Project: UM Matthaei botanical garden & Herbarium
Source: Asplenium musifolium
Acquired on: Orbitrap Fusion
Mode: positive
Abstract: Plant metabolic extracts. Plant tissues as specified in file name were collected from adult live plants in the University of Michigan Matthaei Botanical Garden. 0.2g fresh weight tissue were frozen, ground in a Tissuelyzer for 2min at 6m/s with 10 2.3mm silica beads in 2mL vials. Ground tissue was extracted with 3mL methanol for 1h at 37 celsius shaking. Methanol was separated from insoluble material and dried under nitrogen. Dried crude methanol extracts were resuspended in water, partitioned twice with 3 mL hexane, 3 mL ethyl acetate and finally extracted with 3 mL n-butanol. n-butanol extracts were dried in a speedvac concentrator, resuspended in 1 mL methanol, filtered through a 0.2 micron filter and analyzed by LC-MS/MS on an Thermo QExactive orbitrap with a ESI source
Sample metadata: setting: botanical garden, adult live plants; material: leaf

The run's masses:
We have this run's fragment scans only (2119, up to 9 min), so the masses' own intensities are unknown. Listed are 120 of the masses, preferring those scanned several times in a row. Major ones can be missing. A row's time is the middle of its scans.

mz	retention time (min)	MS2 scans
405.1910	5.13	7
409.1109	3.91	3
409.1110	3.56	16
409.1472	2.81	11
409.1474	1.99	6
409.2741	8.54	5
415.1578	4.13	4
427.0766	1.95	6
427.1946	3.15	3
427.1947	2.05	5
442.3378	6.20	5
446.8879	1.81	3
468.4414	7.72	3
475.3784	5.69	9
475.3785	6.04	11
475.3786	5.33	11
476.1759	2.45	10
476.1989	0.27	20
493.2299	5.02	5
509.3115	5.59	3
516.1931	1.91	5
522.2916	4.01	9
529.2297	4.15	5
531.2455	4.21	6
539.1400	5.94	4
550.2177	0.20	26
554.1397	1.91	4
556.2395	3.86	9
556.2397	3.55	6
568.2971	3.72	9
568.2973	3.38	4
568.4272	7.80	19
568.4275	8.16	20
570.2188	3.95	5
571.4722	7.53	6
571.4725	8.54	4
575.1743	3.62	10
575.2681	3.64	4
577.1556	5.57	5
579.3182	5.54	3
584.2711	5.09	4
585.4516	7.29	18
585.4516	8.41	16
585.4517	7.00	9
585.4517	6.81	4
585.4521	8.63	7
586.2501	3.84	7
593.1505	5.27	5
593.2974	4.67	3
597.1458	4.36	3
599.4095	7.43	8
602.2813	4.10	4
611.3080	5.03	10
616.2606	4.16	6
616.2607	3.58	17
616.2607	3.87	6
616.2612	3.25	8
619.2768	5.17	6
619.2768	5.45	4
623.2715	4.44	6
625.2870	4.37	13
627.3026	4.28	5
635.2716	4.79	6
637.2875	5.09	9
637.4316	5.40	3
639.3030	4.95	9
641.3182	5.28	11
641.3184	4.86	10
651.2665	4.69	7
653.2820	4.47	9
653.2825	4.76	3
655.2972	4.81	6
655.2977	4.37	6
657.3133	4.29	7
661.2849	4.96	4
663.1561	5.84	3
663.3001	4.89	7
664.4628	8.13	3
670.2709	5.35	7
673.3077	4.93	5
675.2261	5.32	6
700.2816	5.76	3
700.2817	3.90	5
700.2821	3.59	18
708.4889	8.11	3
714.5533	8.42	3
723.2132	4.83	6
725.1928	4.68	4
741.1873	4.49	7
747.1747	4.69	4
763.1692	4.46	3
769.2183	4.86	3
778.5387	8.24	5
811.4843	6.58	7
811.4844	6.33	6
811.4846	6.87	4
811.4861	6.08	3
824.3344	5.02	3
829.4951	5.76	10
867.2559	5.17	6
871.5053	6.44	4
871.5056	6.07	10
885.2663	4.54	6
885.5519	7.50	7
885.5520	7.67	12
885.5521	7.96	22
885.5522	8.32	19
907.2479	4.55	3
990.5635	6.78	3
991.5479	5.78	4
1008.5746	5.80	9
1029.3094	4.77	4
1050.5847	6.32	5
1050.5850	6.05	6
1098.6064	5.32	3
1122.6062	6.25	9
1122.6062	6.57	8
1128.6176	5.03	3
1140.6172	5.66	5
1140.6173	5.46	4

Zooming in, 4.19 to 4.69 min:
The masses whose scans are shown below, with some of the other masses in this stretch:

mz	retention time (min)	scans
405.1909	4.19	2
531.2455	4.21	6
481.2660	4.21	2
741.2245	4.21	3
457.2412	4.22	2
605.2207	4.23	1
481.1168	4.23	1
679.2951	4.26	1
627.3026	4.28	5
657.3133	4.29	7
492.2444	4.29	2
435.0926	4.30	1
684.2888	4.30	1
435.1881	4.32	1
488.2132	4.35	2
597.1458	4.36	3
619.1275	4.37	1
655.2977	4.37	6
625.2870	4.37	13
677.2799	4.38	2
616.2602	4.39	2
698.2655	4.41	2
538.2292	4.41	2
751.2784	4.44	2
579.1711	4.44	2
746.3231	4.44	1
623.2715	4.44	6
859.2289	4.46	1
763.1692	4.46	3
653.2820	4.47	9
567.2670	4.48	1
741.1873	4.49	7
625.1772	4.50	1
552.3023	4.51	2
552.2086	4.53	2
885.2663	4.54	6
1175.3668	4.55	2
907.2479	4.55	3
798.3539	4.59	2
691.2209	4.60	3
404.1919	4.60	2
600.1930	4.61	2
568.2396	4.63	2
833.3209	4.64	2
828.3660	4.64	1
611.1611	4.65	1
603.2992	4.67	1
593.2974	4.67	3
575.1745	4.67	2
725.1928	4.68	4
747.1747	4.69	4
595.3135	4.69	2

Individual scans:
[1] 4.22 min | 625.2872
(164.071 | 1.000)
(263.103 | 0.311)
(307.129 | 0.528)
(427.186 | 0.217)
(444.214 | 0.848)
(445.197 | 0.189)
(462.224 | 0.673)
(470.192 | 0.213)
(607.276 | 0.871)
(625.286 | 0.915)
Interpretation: Losses from the precursor: H2O to 607.276. Tentative formulas, best first: C32H41N4O9+ 0.84. The first would be C32H40N4O9 as [M+H]+. Under C32H41N4O9+: assigned ions: 607.276 C32H39N4O8+, 462.224 C23H32N3O7+, 444.214 C23H30N3O6+, 164.071 C9H10NO2+. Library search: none.

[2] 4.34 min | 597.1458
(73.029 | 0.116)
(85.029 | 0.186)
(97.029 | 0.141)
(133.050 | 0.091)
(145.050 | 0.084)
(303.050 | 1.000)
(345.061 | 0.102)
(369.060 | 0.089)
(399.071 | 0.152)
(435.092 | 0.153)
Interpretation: Assigned product ions: 303.050 C15H11O7+, 85.029 C4H5O2+. Composition C26H29O16+; not identified further. Confidence 1.00.

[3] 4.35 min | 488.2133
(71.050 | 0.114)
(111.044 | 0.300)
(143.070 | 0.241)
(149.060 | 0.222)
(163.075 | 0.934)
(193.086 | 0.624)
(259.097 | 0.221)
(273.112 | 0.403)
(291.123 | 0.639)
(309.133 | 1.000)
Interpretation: Fragment formulas: 309.133 C16H21O6+, 291.123 C16H19O5+, 163.075 C10H11O2+. Likely formula C22H30O11 ([M+NH4]+, ion C22H34NO11+). Confidence 0.99.

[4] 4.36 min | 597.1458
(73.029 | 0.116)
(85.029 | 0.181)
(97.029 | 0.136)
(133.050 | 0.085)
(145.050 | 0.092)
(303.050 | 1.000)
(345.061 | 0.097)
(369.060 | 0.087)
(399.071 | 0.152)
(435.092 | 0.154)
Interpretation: Fragments: 435.092 C20H19O11+, 399.071 C20H15O9+, 303.050 C15H11O7+, 85.029 C4H5O2+. Composition C26H29O16+; not identified further. Confidence 1.00.

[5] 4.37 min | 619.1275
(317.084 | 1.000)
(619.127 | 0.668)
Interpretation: Tentatively Quercetin 3-sambubioside, O=c1c(OC2OC(CO)C(O)C(O)C2OC2OCC(O)C(O)C2O)c(-c2ccc(O)c(O)c2)oc2cc(O)cc(O)c12 or a related isomer (C26H28O16, [M+Na]+). Confidence 0.52.
Chance of each structure for C26H28O16 [M+Na]+:
- Quercetin 3-sambubioside, O=c1c(OC2OC(CO)C(O)C(O)C2OC2OCC(O)C(O)C2O)c(-c2ccc(O)c(O)c2)oc2cc(O)cc(O)c12, p=0.29
- Quercetin-3-O-vicianoside, O=c1c(OC2OC(COC3OCC(O)C(O)C3O)C(O)C(O)C2O)c(-c2ccc(O)c(O)c2)oc2cc(O)cc(O)c12, p=0.05
- not listed, p=0.66

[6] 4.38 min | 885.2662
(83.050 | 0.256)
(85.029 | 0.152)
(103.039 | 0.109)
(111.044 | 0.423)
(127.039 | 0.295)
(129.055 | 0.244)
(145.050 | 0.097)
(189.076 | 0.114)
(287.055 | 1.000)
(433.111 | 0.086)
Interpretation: Composition C39H49O23+; not identified further. Confidence 0.98.

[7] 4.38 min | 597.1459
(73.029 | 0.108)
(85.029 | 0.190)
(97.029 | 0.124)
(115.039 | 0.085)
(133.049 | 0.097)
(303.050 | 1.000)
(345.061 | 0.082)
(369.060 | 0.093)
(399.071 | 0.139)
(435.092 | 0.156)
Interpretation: Elutes with scan 5, and together they fit one molecule, C26H28O16, as [M+Na]+ there and [M+H]+ here. So this ion is probably C26H29O16+.

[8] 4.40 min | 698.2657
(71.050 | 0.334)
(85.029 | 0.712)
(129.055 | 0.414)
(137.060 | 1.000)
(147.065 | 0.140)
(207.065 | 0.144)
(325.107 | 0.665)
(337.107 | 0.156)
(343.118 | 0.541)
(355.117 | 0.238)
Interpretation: Peaks explained: 137.060 C8H9O2+, 85.029 C4H5O2+. Likely formula C32H40O16 ([M+NH4]+, ion C32H44NO16+). Confidence 0.99.

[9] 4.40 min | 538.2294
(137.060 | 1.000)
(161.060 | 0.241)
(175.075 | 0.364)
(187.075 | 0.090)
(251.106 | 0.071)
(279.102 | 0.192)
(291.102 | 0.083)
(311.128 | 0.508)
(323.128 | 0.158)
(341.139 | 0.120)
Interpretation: Peaks explained: 341.139 C20H21O5+, 311.128 C19H19O4+, 279.102 C18H15O3+, 175.075 C11H11O2+, 161.060 C10H9O2+, 137.060 C8H9O2+. Tentative: Dehydrodiconiferyl alcohol 4-O-beta-D-glucopyranoside (C26H32O11, [M+NH4]+), c1c(C2Oc3c(OC)cc(C=CCO)cc3C2CO)ccc(OC2OC(CO)C(O)C(O)C2O)c1OC, or a close isomer.

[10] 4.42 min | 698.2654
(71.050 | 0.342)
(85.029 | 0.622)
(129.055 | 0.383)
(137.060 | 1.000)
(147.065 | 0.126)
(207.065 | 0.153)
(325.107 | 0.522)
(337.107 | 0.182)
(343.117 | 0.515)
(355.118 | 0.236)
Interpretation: Fragments: 325.107 C19H17O5+, 137.060 C8H9O2+, 85.029 C4H5O2+. Likely formula C32H40O16 ([M+NH4]+, ion C32H44NO16+). Confidence 0.99.

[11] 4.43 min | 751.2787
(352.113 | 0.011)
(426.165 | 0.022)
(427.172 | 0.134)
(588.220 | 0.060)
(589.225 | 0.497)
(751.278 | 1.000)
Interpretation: Assigned product ions: 589.225 C28H38NaO12+, 427.172 C22H28NaO7+. Likely formula C34H48O17 ([M+Na]+, ion C34H48NaO17+). Confidence 0.97.
Chance of each structure for C34H48O17 [M+Na]+:
- COc1cc(CC2COCC2Cc2cc(OC)c(OC3OC(CO)C(O)C(O)C3O)c(OC)c2)cc(OC)c1OC1OC(CO)C(O)C(O)C1O (in silico), p=0.15
- COc1cc(CC2C(O)CCC2c2cc(OC)c(OC3OC(CO)C(O)C(O)C3O)c(OC)c2)cc(OC)c1OC1OC(CO)C(O)C(O)C1O (in silico), p=0.03
- not listed, p=0.82

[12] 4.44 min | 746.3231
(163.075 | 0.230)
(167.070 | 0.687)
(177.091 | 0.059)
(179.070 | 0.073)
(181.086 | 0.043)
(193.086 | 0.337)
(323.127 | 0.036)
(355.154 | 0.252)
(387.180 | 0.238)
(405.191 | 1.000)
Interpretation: Elutes with scan 11, and the two masses fit one molecule, C34H48O17, as [M+Na]+ there and [M+NH4]+ here. So this ion is probably C34H52NO17+.

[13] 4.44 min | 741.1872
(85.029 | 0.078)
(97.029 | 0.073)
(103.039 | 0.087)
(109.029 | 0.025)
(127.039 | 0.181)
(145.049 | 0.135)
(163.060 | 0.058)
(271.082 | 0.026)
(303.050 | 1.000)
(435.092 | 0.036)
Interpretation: Fragment formulas: 303.050 C15H11O7+, 145.049 C6H9O4+, 127.039 C6H7O3+. Likely formula C32H36O20 ([M+H]+, ion C32H37O20+). Confidence 0.93.

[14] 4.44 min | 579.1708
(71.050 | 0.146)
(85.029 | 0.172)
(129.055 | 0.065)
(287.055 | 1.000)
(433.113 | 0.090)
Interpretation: Losses: C6H10O4 (an anhydro-deoxyhexose) to 433.113. [M+H]+ of Kaempferitrin (C27H30O14); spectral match. CC1OC(Oc2cc(O)c3c(=O)c(OC4OC(C)C(O)C(O)C4O)c(-c4ccc(O)cc4)oc3c2)C(O)C(O)C1O Regioisomers cannot be ruled out by MS2.

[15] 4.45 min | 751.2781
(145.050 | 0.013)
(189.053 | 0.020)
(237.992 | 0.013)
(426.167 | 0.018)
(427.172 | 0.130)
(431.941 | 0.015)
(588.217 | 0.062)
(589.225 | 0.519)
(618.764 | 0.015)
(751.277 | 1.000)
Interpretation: Likely formula C34H48O17 ([M+Na]+, ion C34H48NaO17+). Confidence 0.97.
Chance of each structure for C34H48O17 [M+Na]+:
- COc1cc(CC2COCC2Cc2cc(OC)c(OC3OC(CO)C(O)C(O)C3O)c(OC)c2)cc(OC)c1OC1OC(CO)C(O)C(O)C1O (in silico), p=0.15
- COc1cc(CC2C(O)CCC2c2cc(OC)c(OC3OC(CO)C(O)C(O)C3O)c(OC)c2)cc(OC)c1OC1OC(CO)C(O)C(O)C1O (in silico), p=0.03
- not listed, p=0.82

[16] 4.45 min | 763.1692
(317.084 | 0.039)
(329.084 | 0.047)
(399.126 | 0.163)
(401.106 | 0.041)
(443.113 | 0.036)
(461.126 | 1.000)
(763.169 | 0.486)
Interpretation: Elutes with scan 13, and the two masses fit one molecule, C32H36O20, as [M+H]+ there and [M+Na]+ here. The ion is then C32H36NaO20+.
Chance of each structure for C32H36O20 [M+Na]+:
- CC(O)(CC(=O)O)CC(=O)OCC1OC(Oc2c(-c3ccc(O)c(O)c3)oc3cc(O)cc(O)c3c2=O)C(OC2OCC(O)(CO)C2O)C(O)C1O (in silico), p=0.10
- not listed, p=0.90

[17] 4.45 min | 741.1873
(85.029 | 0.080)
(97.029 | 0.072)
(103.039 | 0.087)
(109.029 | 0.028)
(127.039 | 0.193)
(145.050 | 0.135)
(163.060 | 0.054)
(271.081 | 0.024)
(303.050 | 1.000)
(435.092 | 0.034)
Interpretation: Likely formula C32H36O20 ([M+H]+, ion C32H37O20+). Confidence 0.93.

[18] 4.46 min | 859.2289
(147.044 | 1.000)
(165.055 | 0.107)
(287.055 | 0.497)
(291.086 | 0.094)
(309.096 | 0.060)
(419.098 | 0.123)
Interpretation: Fragments: 287.055 C15H11O6+, 147.044 C9H7O2+. Composition C40H43O21+; not identified further. Confidence 0.98.

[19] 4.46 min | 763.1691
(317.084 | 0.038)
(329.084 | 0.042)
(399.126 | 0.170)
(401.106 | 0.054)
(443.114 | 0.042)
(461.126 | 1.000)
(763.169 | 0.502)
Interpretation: Elutes with scan 13, and together they fit one molecule, C32H36O20, as [M+H]+ there and [M+Na]+ here. The ion is then C32H36NaO20+.
Chance of each structure for C32H36O20 [M+Na]+:
- CC(O)(CC(=O)O)CC(=O)OCC1OC(Oc2c(-c3ccc(O)c(O)c3)oc3cc(O)cc(O)c3c2=O)C(OC2OCC(O)(CO)C2O)C(O)C1O (in silico), p=0.10
- not listed, p=0.90

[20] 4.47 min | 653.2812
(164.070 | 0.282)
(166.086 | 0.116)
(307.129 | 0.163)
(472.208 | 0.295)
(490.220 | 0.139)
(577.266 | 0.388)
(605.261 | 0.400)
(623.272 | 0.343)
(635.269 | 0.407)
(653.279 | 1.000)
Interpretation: Assigned product ions: 635.269 C32H34F3N8O3+, 605.261 C31H32F3N8O2+. Ion C32H36F3N8O4+; neutral C32H35F3N8O4, RDBE 18; structure open.

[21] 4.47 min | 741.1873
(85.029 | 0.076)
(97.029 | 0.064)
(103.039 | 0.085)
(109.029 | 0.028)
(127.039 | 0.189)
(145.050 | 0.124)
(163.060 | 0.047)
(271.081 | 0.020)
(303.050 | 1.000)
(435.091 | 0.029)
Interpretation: Assigned product ions: 303.050 C15H11O7+, 145.050 C6H9O4+, 127.039 C6H7O3+, 103.039 C4H7O3+. Composition C32H37O20+; not identified further. Confidence 0.97. Likely class: Flavonoids.

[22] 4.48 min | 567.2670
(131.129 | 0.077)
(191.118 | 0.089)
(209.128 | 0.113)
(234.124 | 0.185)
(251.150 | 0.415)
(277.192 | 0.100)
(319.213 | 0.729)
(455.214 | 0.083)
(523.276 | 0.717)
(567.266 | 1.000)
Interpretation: Losses from the precursor: CO2 to 523.276. By mass alone: 131.129 C5H15N4+. No formula scored well. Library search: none.

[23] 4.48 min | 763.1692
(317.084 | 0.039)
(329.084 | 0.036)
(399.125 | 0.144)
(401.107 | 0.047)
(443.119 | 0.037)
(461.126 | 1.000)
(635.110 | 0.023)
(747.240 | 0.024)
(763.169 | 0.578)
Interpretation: Comes out with scan 13, and the two masses fit one molecule, C32H36O20, as [M+H]+ there and [M+Na]+ here. The ion is then C32H36NaO20+.
Chance of each structure for C32H36O20 [M+Na]+:
- CC(O)(CC(=O)O)CC(=O)OCC1OC(Oc2c(-c3ccc(O)c(O)c3)oc3cc(O)cc(O)c3c2=O)C(OC2OCC(O)(CO)C2O)C(O)C1O (in silico), p=0.10
- not listed, p=0.90

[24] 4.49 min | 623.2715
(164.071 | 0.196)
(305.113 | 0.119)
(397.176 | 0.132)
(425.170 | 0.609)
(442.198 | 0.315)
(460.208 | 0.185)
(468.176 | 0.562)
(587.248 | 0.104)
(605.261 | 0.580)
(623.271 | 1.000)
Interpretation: Peaks explained: 605.261 C32H37N4O8+, 468.176 C24H26N3O7+, 425.170 C23H25N2O6+. Likely formula C32H38N4O9 ([M+H]+, ion C32H39N4O9+). Confidence 0.94.

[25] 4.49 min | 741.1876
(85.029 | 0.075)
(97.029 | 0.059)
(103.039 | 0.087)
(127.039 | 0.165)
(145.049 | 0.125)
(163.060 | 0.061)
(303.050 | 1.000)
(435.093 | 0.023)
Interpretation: Fragment formulas: 303.050 C15H11O7+, 145.049 C6H9O4+, 127.039 C6H7O3+. Composition C32H37O20+; not identified further. Confidence 0.97.

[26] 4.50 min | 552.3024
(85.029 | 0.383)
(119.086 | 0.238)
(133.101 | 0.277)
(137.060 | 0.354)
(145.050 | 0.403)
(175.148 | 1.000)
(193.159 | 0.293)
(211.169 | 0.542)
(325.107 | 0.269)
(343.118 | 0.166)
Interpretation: Peaks explained: 211.169 C13H23O2+, 175.148 C13H19+, 145.050 C6H9O4+. Likely formula C25H42O12 ([M+NH4]+, ion C25H46NO12+). Confidence 0.97.
Chance of each structure for C25H42O12 [M+NH4]+:
- 3-hydroxy-beta-ionol 3-[glucosyl-(1->6)-glucoside], CC1=C(C=CC(C)O)C(C)(C)CC(OC2OC(COC3OC(CO)C(O)C(O)C3O)C(O)C(O)C2O)C1, p=0.13
- not listed, p=0.87

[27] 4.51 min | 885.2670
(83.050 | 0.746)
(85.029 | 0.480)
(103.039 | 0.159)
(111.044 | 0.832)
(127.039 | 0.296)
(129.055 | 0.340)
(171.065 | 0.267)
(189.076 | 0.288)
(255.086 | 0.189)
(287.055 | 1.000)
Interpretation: Fragments: 287.055 C15H11O6+, 111.044 C6H7O2+. Likely formula C39H48O23 ([M+H]+, ion C39H49O23+). Confidence 0.92.

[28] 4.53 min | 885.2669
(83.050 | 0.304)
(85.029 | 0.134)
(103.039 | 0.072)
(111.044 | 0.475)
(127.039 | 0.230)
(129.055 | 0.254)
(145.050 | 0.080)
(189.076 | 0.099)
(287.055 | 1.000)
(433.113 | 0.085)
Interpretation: Peaks explained: 287.055 C15H11O6+, 111.044 C6H7O2+, 83.050 C5H7O+. Composition C39H49O23+; not identified further. Confidence 0.98.

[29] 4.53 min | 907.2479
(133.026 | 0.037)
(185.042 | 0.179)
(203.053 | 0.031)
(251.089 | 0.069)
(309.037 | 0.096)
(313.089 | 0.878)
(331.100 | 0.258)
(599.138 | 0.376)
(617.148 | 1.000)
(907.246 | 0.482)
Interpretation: Elutes with scan 27, and together they fit one molecule, C39H48O23, as [M+H]+ there and [M+Na]+ here. That would make the ion C39H48NaO23+.

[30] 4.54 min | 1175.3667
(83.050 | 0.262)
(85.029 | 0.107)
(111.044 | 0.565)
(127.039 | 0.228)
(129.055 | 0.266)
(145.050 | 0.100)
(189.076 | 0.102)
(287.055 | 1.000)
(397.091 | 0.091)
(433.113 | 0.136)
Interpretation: By mass alone: 145.050 C6H9O4+, 129.055 C6H9O3+, 127.039 C6H7O3+, 111.044 C6H7O2+. No formula scored well. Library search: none.

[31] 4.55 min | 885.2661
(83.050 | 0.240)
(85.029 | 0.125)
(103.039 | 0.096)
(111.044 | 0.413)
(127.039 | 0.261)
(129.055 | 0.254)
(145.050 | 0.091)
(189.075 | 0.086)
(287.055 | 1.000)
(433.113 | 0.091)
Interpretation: Fragment formulas: 287.055 C15H11O6+, 111.044 C6H7O2+. Composition C39H49O23+; not identified further. Confidence 0.98.

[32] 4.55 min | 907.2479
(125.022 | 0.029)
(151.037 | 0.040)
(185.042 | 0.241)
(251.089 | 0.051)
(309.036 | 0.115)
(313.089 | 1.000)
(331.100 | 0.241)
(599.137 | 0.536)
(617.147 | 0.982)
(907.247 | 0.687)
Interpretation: Appears at about the same time as scan 27, and together they fit one molecule, C39H48O23, as [M+H]+ there and [M+Na]+ here. The ion is then C39H48NaO23+.

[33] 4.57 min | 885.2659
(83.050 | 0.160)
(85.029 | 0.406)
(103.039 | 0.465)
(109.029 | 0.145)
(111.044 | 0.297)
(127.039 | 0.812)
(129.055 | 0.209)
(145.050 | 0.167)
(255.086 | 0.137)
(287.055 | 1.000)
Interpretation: Fragment formulas: 287.055 C15H11O6+, 127.039 C6H7O3+, 103.039 C4H7O3+, 85.029 C4H5O2+. Composition C39H49O23+; not identified further. Confidence 0.98.

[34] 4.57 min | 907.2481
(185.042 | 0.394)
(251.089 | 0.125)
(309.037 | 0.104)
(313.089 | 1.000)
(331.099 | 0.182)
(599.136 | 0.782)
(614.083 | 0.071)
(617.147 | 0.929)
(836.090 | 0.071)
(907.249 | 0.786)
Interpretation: Comes out with scan 27, and together they fit one molecule, C39H48O23, as [M+H]+ there and [M+Na]+ here. That would make the ion C39H48NaO23+.

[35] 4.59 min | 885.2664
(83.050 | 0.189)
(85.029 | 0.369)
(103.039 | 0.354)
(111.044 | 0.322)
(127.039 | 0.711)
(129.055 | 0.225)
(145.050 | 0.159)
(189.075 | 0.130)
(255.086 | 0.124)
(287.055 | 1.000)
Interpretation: Assigned product ions: 287.055 C15H11O6+, 127.039 C6H7O3+, 103.039 C4H7O3+, 85.029 C4H5O2+. Composition C39H49O23+; not identified further. Confidence 0.98.

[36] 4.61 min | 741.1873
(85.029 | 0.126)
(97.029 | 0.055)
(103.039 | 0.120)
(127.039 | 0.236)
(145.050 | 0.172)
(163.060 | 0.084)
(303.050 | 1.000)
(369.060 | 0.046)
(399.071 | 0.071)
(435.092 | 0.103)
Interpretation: Fragments: 303.050 C15H11O7+, 127.039 C6H7O3+. Likely formula C32H36O20 ([M+H]+, ion C32H37O20+). Confidence 0.92.

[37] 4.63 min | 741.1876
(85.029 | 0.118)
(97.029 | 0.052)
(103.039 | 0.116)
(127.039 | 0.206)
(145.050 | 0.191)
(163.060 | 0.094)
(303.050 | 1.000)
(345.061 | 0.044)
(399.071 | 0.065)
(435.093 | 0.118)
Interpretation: Assigned ions: 303.050 C15H11O7+, 145.050 C6H9O4+, 127.039 C6H7O3+, 85.029 C4H5O2+. Likely formula C32H36O20 ([M+H]+, ion C32H37O20+). Confidence 0.92. Likely class: Flavonoids.

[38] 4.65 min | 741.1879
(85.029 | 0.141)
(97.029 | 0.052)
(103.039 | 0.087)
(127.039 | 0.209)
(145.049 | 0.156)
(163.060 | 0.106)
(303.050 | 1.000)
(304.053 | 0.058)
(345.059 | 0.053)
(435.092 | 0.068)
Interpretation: Fragment formulas: 303.050 C15H11O7+, 163.060 C6H11O5+, 145.049 C6H9O4+, 127.039 C6H7O3+, 103.039 C4H7O3+, 85.029 C4H5O2+. Likely formula C32H36O20 ([M+H]+, ion C32H37O20+). Confidence 0.91.

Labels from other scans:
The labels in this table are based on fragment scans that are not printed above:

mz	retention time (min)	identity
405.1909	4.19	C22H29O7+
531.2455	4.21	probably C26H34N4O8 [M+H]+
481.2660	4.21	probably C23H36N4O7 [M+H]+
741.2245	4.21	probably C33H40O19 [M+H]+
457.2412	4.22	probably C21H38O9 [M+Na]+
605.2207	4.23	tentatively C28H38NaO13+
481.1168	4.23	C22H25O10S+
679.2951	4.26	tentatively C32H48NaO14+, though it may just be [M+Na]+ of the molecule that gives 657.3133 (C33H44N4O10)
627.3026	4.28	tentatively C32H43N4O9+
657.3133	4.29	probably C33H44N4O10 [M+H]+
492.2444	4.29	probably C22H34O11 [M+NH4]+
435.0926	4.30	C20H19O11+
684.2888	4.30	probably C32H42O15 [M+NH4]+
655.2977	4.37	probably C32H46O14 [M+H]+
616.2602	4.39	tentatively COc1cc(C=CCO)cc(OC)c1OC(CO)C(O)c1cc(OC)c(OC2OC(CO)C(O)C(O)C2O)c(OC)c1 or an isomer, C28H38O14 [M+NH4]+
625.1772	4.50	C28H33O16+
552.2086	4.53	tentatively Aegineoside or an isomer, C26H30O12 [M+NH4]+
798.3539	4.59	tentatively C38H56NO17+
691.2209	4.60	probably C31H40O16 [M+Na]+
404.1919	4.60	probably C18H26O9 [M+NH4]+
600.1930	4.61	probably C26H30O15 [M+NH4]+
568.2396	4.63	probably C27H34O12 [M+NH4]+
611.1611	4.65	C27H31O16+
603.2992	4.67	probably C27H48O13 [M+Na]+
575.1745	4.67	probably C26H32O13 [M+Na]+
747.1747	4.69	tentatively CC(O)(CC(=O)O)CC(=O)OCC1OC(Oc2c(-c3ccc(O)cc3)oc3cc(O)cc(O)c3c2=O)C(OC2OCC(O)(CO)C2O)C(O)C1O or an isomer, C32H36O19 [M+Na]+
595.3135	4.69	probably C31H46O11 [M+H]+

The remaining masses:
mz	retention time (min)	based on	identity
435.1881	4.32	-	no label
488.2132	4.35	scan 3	probably C22H30O11 [M+NH4]+
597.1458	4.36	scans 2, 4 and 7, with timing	probably [M+H]+ of the molecule that gives 619.1275 (tentatively Quercetin 3-sambubioside or an isomer)
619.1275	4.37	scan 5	tentatively Quercetin 3-sambubioside or an isomer, C26H28O16 [M+Na]+
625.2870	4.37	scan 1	no label
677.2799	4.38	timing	probably [M+Na]+ of the molecule that gives 655.2977 (C32H46O14)
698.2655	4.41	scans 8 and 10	probably C32H40O16 [M+NH4]+
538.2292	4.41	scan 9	tentatively Dehydrodiconiferyl alcohol 4-O-beta-D-glucopyranoside or an isomer, C26H32O11 [M+NH4]+
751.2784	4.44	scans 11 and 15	probably C34H48O17 [M+Na]+
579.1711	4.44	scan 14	putatively Kaempferitrin or an isomer, C27H30O14 [M+H]+
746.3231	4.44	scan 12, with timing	probably [M+NH4]+ of the molecule that gives 751.2784 (C34H48O17)
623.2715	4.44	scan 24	probably C32H38N4O9 [M+H]+
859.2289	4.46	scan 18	C40H43O21+
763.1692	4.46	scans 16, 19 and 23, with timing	probably [M+Na]+ of the molecule that gives 741.1873 (C32H36O20)
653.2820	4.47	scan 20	C32H36F3N8O4+
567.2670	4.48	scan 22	no label
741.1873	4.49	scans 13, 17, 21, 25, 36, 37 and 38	probably C32H36O20 [M+H]+
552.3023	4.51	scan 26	probably C25H42O12 [M+NH4]+
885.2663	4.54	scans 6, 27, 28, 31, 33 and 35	probably C39H48O23 [M+H]+
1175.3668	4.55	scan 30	no label
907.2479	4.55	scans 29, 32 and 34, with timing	probably [M+Na]+ of the molecule that gives 885.2663 (C39H48O23)
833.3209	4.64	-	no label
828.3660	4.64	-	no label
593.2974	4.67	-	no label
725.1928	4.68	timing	probably [M+H]+ of the molecule that gives 747.1747 (C32H36O19)

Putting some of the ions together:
- At 4.37 min, 2 masses probably come from one molecule, tentatively Quercetin 3-sambubioside or an isomer (C26H28O16): 619.1275 [M+Na]+ and 597.1458 [M+H]+.
- At 4.37 min, 2 masses probably come from one molecule, C32H46O14: 655.2977 [M+H]+ and 677.2799 [M+Na]+.
- At 4.44 min, 2 masses probably come from one molecule, C34H48O17: 751.2784 [M+Na]+ and 746.3231 [M+NH4]+.
- At 4.49 min, 2 masses probably come from one molecule, C32H36O20: 741.1873 [M+H]+ and 763.1692 [M+Na]+.
- At 4.54 min, 2 masses probably come from one molecule, C39H48O23: 885.2663 [M+H]+ and 907.2479 [M+Na]+.
- At 4.69 min, 2 masses probably come from one molecule, tentatively CC(O)(CC(=O)O)CC(=O)OCC1OC(Oc2c(-c3ccc(O)cc3)oc3cc(O)cc(O)c3c2=O)C(OC2OCC(O)(CO)C2O)C(O)C1O or an isomer (C32H36O19): 747.1747 [M+Na]+ and 725.1928 [M+H]+.